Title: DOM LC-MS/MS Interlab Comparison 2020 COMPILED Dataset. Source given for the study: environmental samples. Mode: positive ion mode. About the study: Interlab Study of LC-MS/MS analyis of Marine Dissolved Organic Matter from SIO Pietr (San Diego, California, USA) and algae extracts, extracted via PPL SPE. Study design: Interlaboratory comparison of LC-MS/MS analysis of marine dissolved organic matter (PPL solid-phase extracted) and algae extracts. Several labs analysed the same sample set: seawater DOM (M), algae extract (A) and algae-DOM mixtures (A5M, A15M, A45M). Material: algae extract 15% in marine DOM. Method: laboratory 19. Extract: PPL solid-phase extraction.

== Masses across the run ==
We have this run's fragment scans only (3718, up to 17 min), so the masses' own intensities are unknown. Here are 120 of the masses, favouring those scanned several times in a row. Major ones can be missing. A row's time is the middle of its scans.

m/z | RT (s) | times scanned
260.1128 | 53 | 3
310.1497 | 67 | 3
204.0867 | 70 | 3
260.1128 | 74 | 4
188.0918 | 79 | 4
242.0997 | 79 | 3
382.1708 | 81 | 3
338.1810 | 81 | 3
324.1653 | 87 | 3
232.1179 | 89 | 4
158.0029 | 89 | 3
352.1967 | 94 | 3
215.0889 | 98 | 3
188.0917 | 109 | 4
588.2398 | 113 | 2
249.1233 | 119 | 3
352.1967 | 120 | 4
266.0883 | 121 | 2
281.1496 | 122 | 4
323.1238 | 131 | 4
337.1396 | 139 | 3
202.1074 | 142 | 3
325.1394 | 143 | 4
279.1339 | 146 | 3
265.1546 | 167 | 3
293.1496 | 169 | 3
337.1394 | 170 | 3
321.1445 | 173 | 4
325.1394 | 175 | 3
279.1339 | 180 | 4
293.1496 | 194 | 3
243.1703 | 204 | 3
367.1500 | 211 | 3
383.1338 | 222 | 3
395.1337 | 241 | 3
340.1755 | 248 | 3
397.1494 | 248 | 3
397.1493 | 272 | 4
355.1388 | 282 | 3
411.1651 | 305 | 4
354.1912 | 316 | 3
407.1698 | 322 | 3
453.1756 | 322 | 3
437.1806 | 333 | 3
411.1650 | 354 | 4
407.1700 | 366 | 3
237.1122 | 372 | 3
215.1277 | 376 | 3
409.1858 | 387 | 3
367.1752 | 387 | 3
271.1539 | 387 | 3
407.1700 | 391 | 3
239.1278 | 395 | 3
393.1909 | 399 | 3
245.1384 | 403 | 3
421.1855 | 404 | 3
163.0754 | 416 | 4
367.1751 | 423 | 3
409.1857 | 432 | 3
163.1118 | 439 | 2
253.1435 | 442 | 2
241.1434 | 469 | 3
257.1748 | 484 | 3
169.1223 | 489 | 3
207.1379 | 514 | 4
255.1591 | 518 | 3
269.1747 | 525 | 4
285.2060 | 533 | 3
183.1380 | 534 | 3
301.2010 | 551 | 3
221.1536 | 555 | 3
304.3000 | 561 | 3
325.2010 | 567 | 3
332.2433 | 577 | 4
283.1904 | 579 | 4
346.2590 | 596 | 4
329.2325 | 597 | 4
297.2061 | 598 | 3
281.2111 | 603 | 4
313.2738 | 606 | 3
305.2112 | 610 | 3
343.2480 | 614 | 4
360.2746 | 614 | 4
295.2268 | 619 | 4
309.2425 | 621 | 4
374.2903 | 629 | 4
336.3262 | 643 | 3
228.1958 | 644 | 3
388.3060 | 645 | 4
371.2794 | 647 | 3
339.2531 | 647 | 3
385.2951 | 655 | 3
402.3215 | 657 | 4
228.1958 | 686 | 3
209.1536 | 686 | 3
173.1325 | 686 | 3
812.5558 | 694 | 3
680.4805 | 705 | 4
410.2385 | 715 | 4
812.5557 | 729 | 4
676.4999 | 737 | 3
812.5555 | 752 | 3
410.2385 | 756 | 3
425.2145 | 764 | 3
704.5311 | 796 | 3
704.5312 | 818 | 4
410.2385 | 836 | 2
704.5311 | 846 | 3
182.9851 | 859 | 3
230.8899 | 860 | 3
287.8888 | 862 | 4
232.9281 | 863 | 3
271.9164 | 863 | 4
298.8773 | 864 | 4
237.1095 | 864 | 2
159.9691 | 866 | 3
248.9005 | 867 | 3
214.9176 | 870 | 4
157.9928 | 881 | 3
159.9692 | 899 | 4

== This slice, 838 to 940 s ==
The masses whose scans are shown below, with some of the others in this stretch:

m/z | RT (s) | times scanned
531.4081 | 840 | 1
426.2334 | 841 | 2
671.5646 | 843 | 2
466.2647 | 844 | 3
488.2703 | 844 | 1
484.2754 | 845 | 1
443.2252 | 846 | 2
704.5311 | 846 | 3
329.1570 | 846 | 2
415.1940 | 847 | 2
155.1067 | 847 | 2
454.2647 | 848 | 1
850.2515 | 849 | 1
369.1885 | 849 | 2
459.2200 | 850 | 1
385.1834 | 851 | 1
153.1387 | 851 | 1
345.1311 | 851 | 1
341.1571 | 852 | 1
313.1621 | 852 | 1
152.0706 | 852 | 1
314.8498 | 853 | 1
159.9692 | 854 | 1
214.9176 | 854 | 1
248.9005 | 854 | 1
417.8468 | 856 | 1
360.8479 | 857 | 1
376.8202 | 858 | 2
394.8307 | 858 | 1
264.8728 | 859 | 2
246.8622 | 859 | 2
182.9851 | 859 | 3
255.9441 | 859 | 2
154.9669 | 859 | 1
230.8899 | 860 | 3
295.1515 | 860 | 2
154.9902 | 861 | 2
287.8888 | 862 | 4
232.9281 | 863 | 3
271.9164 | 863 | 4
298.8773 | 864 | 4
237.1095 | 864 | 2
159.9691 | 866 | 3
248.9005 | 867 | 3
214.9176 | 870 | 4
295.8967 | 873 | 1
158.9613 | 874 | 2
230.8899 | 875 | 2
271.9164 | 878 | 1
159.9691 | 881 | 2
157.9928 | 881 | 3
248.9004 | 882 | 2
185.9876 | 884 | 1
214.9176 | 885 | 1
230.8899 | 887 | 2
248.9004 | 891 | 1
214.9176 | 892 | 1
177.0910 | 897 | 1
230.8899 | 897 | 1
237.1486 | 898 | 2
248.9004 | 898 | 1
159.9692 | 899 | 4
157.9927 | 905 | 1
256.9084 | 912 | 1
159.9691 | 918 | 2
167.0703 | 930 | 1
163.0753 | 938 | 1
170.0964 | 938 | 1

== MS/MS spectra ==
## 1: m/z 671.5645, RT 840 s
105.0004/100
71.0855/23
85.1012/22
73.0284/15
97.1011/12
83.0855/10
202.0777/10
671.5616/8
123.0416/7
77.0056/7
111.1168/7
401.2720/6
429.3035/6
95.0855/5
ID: Ion C40H79O5S+, likely [M+H]+ of C40H78O5S; structure open.
Annotated peaks:
- 71.0855 = C5H11+
- 73.0284 = C3H5O2+
- 77.0056 = C2H5OS+
- 83.0855 = C6H11+
- 85.1012 = C6H13+
- 95.0855 = C7H11+
- 97.1011 = C7H13+
- 105.0004 = C3H5O2S+
- 111.1168 = C8H15+
- 401.2720 = C22H41O4S+
- 429.3035 = C24H45O4S+
- 671.5616 = C40H79O5S+ (precursor)

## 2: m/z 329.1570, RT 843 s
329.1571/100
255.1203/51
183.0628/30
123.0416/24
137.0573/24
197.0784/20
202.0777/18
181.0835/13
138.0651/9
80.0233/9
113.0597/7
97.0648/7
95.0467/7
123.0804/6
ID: Ion C14H26NaO7+, likely [M+Na]+ of C14H26O7; structure open.
Annotated peaks:
- 95.0467 = C4H8NaO+
- 97.0648 = C6H9O+
- 113.0597 = C6H9O2+
- 123.0416 = C5H8NaO2+
- 137.0573 = C6H10NaO2+
- 181.0835 = C8H14NaO3+
- 183.0628 = C7H12NaO4+
- 197.0784 = C8H14NaO4+
- 255.1203 = C11H20NaO5+ (C3H6O2 lost)
- 329.1571 = C14H26NaO7+ (precursor)

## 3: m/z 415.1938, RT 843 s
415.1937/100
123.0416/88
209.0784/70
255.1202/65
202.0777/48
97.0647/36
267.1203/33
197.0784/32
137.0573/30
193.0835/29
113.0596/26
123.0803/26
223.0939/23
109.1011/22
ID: Ion C18H32NaO9+, likely [M+Na]+ of C18H32O9; structure open.
Annotated peaks:
- 97.0647 = C6H9O+
- 109.1011 = C8H13+
- 113.0596 = C6H9O2+
- 123.0416 = C5H8NaO2+
- 137.0573 = C6H10NaO2+
- 193.0835 = C9H14NaO3+
- 197.0784 = C8H14NaO4+
- 209.0784 = C9H14NaO4+
- 223.0939 = C10H16NaO4+
- 255.1202 = C11H20NaO5+
- 267.1203 = C12H20NaO5+
- 415.1937 = C18H32NaO9+ (precursor)

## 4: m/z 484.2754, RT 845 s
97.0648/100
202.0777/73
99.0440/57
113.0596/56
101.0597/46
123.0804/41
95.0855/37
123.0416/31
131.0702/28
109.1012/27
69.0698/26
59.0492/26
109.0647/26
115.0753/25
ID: Ion formula probably C21H42NO11+.
Annotated peaks:
- 59.0492 = C3H7O+
- 69.0698 = C5H9+
- 95.0855 = C7H11+
- 97.0648 = C6H9O+
- 99.0440 = C5H7O2+
- 101.0597 = C5H9O2+
- 109.0647 = C7H9O+
- 109.1012 = C8H13+
- 113.0596 = C6H9O2+
- 115.0753 = C6H11O2+
- 131.0702 = C6H11O3+

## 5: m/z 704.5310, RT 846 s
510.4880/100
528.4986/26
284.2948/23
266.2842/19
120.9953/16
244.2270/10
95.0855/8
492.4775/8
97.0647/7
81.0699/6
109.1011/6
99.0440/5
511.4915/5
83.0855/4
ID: [M+H]+ of C38H73NO10; a weak lead is Alpha-Galactouronosylceramide II, CCCCCCCCCCCCCCCC(O)C(COC1OC(C(=O)O)C(O)C(O)C1O)NC(=O)C(O)CCCCCCCCCCCC or something close to it. Likely class: Sphingolipids.
Annotated peaks:
- 81.0699 = C6H9+
- 83.0855 = C6H11+
- 95.0855 = C7H11+
- 97.0647 = C6H9O+
- 99.0440 = C5H7O2+
- 109.1011 = C8H13+
- 244.2270 = C14H30NO2+
- 266.2842 = C18H36N+
- 284.2948 = C18H38NO+
- 492.4775 = C32H62NO2+
- 510.4880 = C32H64NO3+
- 528.4986 = C32H66NO4+

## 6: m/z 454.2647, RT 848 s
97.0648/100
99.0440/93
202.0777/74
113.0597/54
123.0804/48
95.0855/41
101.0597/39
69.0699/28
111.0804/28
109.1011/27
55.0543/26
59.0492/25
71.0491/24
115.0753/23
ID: Ion C20H40NO10+, likely [M+NH4]+ of C20H36O10; structure open.
Annotated peaks:
- 55.0543 = C4H7+
- 59.0492 = C3H7O+
- 69.0699 = C5H9+
- 71.0491 = C4H7O+
- 95.0855 = C7H11+
- 97.0648 = C6H9O+
- 99.0440 = C5H7O2+
- 101.0597 = C5H9O2+
- 109.1011 = C8H13+
- 111.0804 = C7H11O+
- 113.0597 = C6H9O2+
- 115.0753 = C6H11O2+

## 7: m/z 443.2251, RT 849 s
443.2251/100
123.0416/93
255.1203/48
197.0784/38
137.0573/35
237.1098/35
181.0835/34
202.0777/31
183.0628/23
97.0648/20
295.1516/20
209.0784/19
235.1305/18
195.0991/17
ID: Ion C20H36NaO9+, likely [M+Na]+ of C20H36O9; structure open.
Annotated peaks:
- 97.0648 = C6H9O+
- 123.0416 = C5H8NaO2+
- 137.0573 = C6H10NaO2+
- 181.0835 = C8H14NaO3+
- 183.0628 = C7H12NaO4+
- 195.0991 = C9H16NaO3+
- 197.0784 = C8H14NaO4+
- 209.0784 = C9H14NaO4+
- 235.1305 = C12H20NaO3+
- 237.1098 = C11H18NaO4+
- 255.1203 = C11H20NaO5+
- 295.1516 = C14H24NaO5+
- 443.2251 = C20H36NaO9+ (precursor)

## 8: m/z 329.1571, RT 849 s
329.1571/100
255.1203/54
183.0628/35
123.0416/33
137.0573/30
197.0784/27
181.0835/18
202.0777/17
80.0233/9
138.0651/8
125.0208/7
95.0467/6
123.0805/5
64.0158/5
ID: Ion C14H26NaO7+, likely [M+Na]+ of C14H26O7; structure open.
Annotated peaks:
- 95.0467 = C4H8NaO+
- 123.0416 = C5H8NaO2+
- 125.0208 = C4H6NaO3+
- 137.0573 = C6H10NaO2+
- 181.0835 = C8H14NaO3+
- 183.0628 = C7H12NaO4+
- 197.0784 = C8H14NaO4+
- 255.1203 = C11H20NaO5+ (C3H6O2 lost)
- 329.1571 = C14H26NaO7+ (precursor)

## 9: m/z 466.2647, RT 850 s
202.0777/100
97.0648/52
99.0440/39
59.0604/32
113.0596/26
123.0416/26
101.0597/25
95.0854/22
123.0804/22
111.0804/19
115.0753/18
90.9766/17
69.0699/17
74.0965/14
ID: Ion C21H40NO10+, likely [M+NH4]+ of C21H36O10; structure open. This scan alone may not settle the call.
Annotated peaks:
- 69.0699 = C5H9+
- 95.0854 = C7H11+
- 97.0648 = C6H9O+
- 99.0440 = C5H7O2+
- 101.0597 = C5H9O2+
- 111.0804 = C7H11O+
- 113.0596 = C6H9O2+
- 115.0753 = C6H11O2+

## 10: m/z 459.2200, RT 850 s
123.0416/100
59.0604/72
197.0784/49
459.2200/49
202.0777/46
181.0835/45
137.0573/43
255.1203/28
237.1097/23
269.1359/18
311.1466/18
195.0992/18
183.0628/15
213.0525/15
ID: Ion C20H36NaO10+, likely [M+Na]+ of C20H36O10; structure open. This scan alone may not settle the call.
Annotated peaks:
- 123.0416 = C5H8NaO2+
- 137.0573 = C6H10NaO2+
- 181.0835 = C8H14NaO3+
- 183.0628 = C7H12NaO4+
- 195.0992 = C9H16NaO3+
- 197.0784 = C8H14NaO4+
- 237.1097 = C11H18NaO4+
- 255.1203 = C11H20NaO5+
- 269.1359 = C12H22NaO5+
- 311.1466 = C14H24NaO6+
- 459.2200 = C20H36NaO10+ (precursor)

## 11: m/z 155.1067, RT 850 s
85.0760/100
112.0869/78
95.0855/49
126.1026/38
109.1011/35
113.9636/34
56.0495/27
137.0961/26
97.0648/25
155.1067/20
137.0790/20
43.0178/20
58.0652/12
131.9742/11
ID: Ion C9H15O2+, likely [M+H]+ of C9H14O2; structure open.

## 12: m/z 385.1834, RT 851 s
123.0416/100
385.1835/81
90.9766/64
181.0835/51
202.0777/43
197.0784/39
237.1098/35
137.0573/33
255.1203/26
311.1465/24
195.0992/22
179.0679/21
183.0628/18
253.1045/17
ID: Ion C17H30NaO8+, likely [M+Na]+ of C17H30O8; structure open.
Annotated peaks:
- 123.0416 = C5H8NaO2+
- 137.0573 = C6H10NaO2+
- 179.0679 = C8H12NaO3+
- 181.0835 = C8H14NaO3+
- 183.0628 = C7H12NaO4+
- 195.0992 = C9H16NaO3+
- 197.0784 = C8H14NaO4+
- 237.1098 = C11H18NaO4+
- 253.1045 = C11H18NaO5+
- 255.1203 = C11H20NaO5+
- 311.1465 = C14H24NaO6+ (C3H6O2 lost)
- 385.1835 = C17H30NaO8+ (precursor)

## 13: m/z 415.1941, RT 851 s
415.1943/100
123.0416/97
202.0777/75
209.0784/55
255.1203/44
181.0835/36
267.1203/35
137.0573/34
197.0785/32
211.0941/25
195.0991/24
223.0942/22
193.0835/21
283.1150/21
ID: Ion C18H32NaO9+, likely [M+Na]+ of C18H32O9; structure open.
Annotated peaks:
- 123.0416 = C5H8NaO2+
- 137.0573 = C6H10NaO2+
- 181.0835 = C8H14NaO3+
- 193.0835 = C9H14NaO3+
- 195.0991 = C9H16NaO3+
- 197.0785 = C8H14NaO4+
- 209.0784 = C9H14NaO4+
- 211.0941 = C9H16NaO4+
- 223.0942 = C10H16NaO4+
- 255.1203 = C11H20NaO5+
- 267.1203 = C12H20NaO5+
- 283.1150 = C12H20NaO6+
- 415.1943 = C18H32NaO9+ (precursor)

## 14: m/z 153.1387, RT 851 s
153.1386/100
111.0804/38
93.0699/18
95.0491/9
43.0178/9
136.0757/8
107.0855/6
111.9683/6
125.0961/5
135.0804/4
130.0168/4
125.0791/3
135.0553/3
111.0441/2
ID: Composition C9H17N2+; not identified further. Another ion of the same compound would help confirm this.

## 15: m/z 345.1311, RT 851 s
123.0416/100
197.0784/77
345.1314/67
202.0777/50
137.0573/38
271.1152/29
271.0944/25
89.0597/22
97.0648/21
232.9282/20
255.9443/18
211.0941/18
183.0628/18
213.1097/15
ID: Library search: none. Formula candidates: C17H22NaO6+, score 0.09; C17H20F3O4+, score 0.09. Low-mass fragments fit 97.0648 C6H9O+, 89.0597 C4H9O2+. Commonly read as 89.0597 (polyethylene glycol unit), though other structures fit.

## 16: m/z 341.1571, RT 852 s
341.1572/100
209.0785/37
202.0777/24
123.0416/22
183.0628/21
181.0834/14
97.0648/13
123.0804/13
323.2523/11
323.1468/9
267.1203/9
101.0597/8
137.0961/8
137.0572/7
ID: Ion C15H26NaO7+, likely [M+Na]+ of C15H26O7; structure open.
Annotated peaks:
- 97.0648 = C6H9O+
- 101.0597 = C5H9O2+
- 123.0416 = C5H8NaO2+
- 137.0572 = C6H10NaO2+
- 137.0961 = C9H13O+
- 181.0834 = C8H14NaO3+
- 183.0628 = C7H12NaO4+
- 209.0785 = C9H14NaO4+
- 267.1203 = C12H20NaO5+ (C3H6O2 lost)
- 323.1468 = C15H24NaO6+ (H2O lost)
- 341.1572 = C15H26NaO7+ (precursor)

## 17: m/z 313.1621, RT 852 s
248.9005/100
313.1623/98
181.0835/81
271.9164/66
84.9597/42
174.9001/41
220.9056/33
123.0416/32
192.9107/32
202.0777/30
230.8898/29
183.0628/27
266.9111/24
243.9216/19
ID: Ion C14H26NaO6+, likely [M+Na]+ of C14H26O6; structure open. Much of the strong signal is not assigned to this ion.

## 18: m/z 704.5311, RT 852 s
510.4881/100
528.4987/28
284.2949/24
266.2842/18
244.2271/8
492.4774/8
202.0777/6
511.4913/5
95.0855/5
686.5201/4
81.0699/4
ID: [M+H]+ of C38H73NO10; a weak lead is Alpha-Galactouronosylceramide II, CCCCCCCCCCCCCCCC(O)C(COC1OC(C(=O)O)C(O)C(O)C1O)NC(=O)C(O)CCCCCCCCCCCC or something close to it. Likely class: Sphingolipids.
Annotated peaks:
- 95.0855 = C7H11+
- 244.2271 = C14H30NO2+
- 266.2842 = C18H36N+
- 284.2949 = C18H38NO+
- 492.4774 = C32H62NO2+
- 510.4881 = C32H64NO3+
- 528.4987 = C32H66NO4+

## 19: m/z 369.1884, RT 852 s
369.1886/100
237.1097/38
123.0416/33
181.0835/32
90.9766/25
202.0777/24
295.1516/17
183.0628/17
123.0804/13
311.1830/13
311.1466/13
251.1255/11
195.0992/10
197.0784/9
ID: Ion C17H30NaO7+, likely [M+Na]+ of C17H30O7; structure open.
Annotated peaks:
- 123.0416 = C5H8NaO2+
- 181.0835 = C8H14NaO3+
- 183.0628 = C7H12NaO4+
- 195.0992 = C9H16NaO3+
- 197.0784 = C8H14NaO4+
- 237.1097 = C11H18NaO4+
- 251.1255 = C12H20NaO4+
- 295.1516 = C14H24NaO5+ (C3H6O2 lost)
- 311.1466 = C14H24NaO6+ (C3H6O lost)
- 311.1830 = C15H28NaO5+ (C2H2O2 lost)
- 369.1886 = C17H30NaO7+ (precursor)

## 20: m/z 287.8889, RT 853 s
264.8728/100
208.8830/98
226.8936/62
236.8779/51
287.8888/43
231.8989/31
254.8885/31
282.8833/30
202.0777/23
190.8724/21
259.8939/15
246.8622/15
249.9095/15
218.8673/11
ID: Likely inorganic or metal-containing ion.

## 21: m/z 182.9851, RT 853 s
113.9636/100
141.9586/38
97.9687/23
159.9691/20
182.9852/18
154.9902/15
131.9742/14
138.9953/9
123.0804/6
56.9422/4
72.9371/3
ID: Likely inorganic or metal-containing ion.

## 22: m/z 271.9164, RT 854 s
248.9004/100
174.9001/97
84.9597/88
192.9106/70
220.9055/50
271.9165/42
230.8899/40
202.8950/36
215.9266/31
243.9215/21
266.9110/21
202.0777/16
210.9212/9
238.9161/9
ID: Likely inorganic or metal-containing ion.

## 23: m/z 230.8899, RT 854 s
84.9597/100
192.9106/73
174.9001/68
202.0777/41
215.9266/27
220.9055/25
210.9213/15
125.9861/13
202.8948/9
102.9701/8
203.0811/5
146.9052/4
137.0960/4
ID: Likely inorganic or metal-containing ion. This scan alone may not settle the call.

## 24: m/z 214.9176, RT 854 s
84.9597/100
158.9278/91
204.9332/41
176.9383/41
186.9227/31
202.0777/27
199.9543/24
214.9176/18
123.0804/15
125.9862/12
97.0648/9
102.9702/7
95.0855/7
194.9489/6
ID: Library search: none. No formula scored well. Precursor loses CO to 186.9227.

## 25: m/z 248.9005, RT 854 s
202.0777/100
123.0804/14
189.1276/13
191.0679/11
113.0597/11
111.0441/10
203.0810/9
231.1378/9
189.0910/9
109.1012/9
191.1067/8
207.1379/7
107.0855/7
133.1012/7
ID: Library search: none. No formula scored well.

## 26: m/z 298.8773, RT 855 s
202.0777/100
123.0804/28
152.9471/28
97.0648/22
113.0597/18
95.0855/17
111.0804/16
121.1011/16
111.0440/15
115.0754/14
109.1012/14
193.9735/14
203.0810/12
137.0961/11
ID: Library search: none. No formula scored well. Low-mass fragments fit 97.0648 C6H9O+, 95.0855 C7H11+.

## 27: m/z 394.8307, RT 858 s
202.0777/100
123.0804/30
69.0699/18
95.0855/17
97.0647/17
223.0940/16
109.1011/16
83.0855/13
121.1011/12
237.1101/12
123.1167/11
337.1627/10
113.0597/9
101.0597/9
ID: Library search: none. No formula scored well. Low-mass fragments fit 123.1167 C9H15+, 113.0597 C6H9O2+, 109.1011 C8H13+, 101.0597 C5H9O2+, 97.0647 C6H9O+, 95.0855 C7H11+, 83.0855 C6H11+, 69.0699 C5H9+.

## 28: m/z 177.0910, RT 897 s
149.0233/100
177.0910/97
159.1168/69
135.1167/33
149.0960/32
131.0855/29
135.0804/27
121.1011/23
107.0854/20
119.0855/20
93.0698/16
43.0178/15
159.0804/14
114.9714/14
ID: Composition C11H13O2+; not identified further.
Annotated peaks:
- 43.0178 = C2H3O+
- 93.0698 = C7H9+ (C4H4O2 lost)
- 107.0854 = C8H11+ (C3H2O2 lost)
- 119.0855 = C9H11+ (C2H2O2 lost)
- 131.0855 = C10H11+ (CH2O2 lost)
- 135.0804 = C9H11O+ (C2H2O lost)
- 149.0960 = C10H13O+ (CO lost)
- 159.0804 = C11H11O+ (H2O lost)
- 177.0910 = C11H13O2+ (precursor)

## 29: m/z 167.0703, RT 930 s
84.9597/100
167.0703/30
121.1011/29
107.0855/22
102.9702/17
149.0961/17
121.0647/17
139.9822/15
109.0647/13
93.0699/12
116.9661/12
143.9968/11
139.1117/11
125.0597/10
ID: Ion C9H11O3+, likely [M+H]+ of C9H10O3; structure open. Much of the strong signal is not assigned to this ion.

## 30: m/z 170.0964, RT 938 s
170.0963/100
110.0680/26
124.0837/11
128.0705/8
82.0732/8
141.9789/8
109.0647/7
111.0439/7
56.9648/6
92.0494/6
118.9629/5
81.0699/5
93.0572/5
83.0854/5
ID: Ion formula probably C12H12N+. This spectrum alone may not be enough to confirm it.

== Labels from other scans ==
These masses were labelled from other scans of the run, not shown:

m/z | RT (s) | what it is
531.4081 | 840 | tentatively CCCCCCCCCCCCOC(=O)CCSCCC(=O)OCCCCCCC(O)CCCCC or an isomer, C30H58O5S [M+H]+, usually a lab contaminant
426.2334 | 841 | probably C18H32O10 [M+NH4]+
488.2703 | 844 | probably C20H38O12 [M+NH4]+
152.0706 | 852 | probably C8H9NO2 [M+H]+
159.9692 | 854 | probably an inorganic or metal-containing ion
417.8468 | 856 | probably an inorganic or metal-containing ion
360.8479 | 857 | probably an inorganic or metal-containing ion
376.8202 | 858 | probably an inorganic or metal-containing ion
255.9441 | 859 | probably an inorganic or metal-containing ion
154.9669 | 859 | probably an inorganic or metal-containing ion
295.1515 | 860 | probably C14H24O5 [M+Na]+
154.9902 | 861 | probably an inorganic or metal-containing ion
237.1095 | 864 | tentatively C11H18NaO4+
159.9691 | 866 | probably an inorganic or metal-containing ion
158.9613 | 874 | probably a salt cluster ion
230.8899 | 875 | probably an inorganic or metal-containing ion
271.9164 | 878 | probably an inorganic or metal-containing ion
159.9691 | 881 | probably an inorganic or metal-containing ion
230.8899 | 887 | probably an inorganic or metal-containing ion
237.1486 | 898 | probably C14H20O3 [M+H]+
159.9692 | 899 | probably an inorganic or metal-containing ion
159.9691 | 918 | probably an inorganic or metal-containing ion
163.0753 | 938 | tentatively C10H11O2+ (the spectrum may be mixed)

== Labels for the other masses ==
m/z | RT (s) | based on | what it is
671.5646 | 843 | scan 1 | probably C40H78O5S [M+H]+
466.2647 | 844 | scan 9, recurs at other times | probably C21H36O10 [M+NH4]+ (perhaps background, or a peak's tail)
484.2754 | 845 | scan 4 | tentatively C21H42NO11+
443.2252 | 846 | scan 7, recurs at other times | probably C20H36O9 [M+Na]+ (perhaps background, or a peak's tail)
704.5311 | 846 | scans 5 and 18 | tentatively Alpha-Galactouronosylceramide II or an isomer, C38H73NO10 [M+H]+
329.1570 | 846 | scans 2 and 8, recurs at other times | probably C14H26O7 [M+Na]+ (perhaps background, or a peak's tail)
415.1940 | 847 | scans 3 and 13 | probably C18H32O9 [M+Na]+
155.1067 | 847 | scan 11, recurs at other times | probably C9H14O2 [M+H]+ (perhaps background, or a peak's tail)
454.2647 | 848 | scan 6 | probably C20H36O10 [M+NH4]+
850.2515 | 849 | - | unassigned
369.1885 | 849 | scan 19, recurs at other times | probably C17H30O7 [M+Na]+ (perhaps background, or a peak's tail)
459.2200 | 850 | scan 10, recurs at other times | probably C20H36O10 [M+Na]+ (perhaps background, or a peak's tail)
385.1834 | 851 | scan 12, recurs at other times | probably C17H30O8 [M+Na]+ (perhaps background, or a peak's tail)
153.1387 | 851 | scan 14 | probably C9H17N2+
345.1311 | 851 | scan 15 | unassigned
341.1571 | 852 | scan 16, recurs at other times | probably C15H26O7 [M+Na]+ (perhaps background, or a peak's tail)
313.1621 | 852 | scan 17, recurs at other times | probably C14H26O6 [M+Na]+ (the spectrum may be mixed) (perhaps background, or a peak's tail)
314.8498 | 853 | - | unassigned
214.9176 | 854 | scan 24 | unassigned
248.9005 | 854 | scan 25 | unassigned
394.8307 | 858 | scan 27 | unassigned
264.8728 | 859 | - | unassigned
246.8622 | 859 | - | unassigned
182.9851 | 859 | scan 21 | probably an inorganic or metal-containing ion
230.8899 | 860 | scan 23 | probably an inorganic or metal-containing ion
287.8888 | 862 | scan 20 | probably an inorganic or metal-containing ion
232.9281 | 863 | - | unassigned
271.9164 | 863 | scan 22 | probably an inorganic or metal-containing ion
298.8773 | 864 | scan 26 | unassigned
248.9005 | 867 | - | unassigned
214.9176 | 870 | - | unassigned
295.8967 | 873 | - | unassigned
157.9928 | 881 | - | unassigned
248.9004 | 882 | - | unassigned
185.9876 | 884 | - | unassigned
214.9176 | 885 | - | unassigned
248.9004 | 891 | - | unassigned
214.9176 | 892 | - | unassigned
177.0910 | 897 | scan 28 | C11H13O2+
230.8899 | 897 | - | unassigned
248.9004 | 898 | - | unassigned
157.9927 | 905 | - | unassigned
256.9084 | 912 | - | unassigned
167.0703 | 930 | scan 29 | probably C9H10O3 [M+H]+ (the spectrum may be mixed)
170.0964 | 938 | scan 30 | tentatively C12H12N+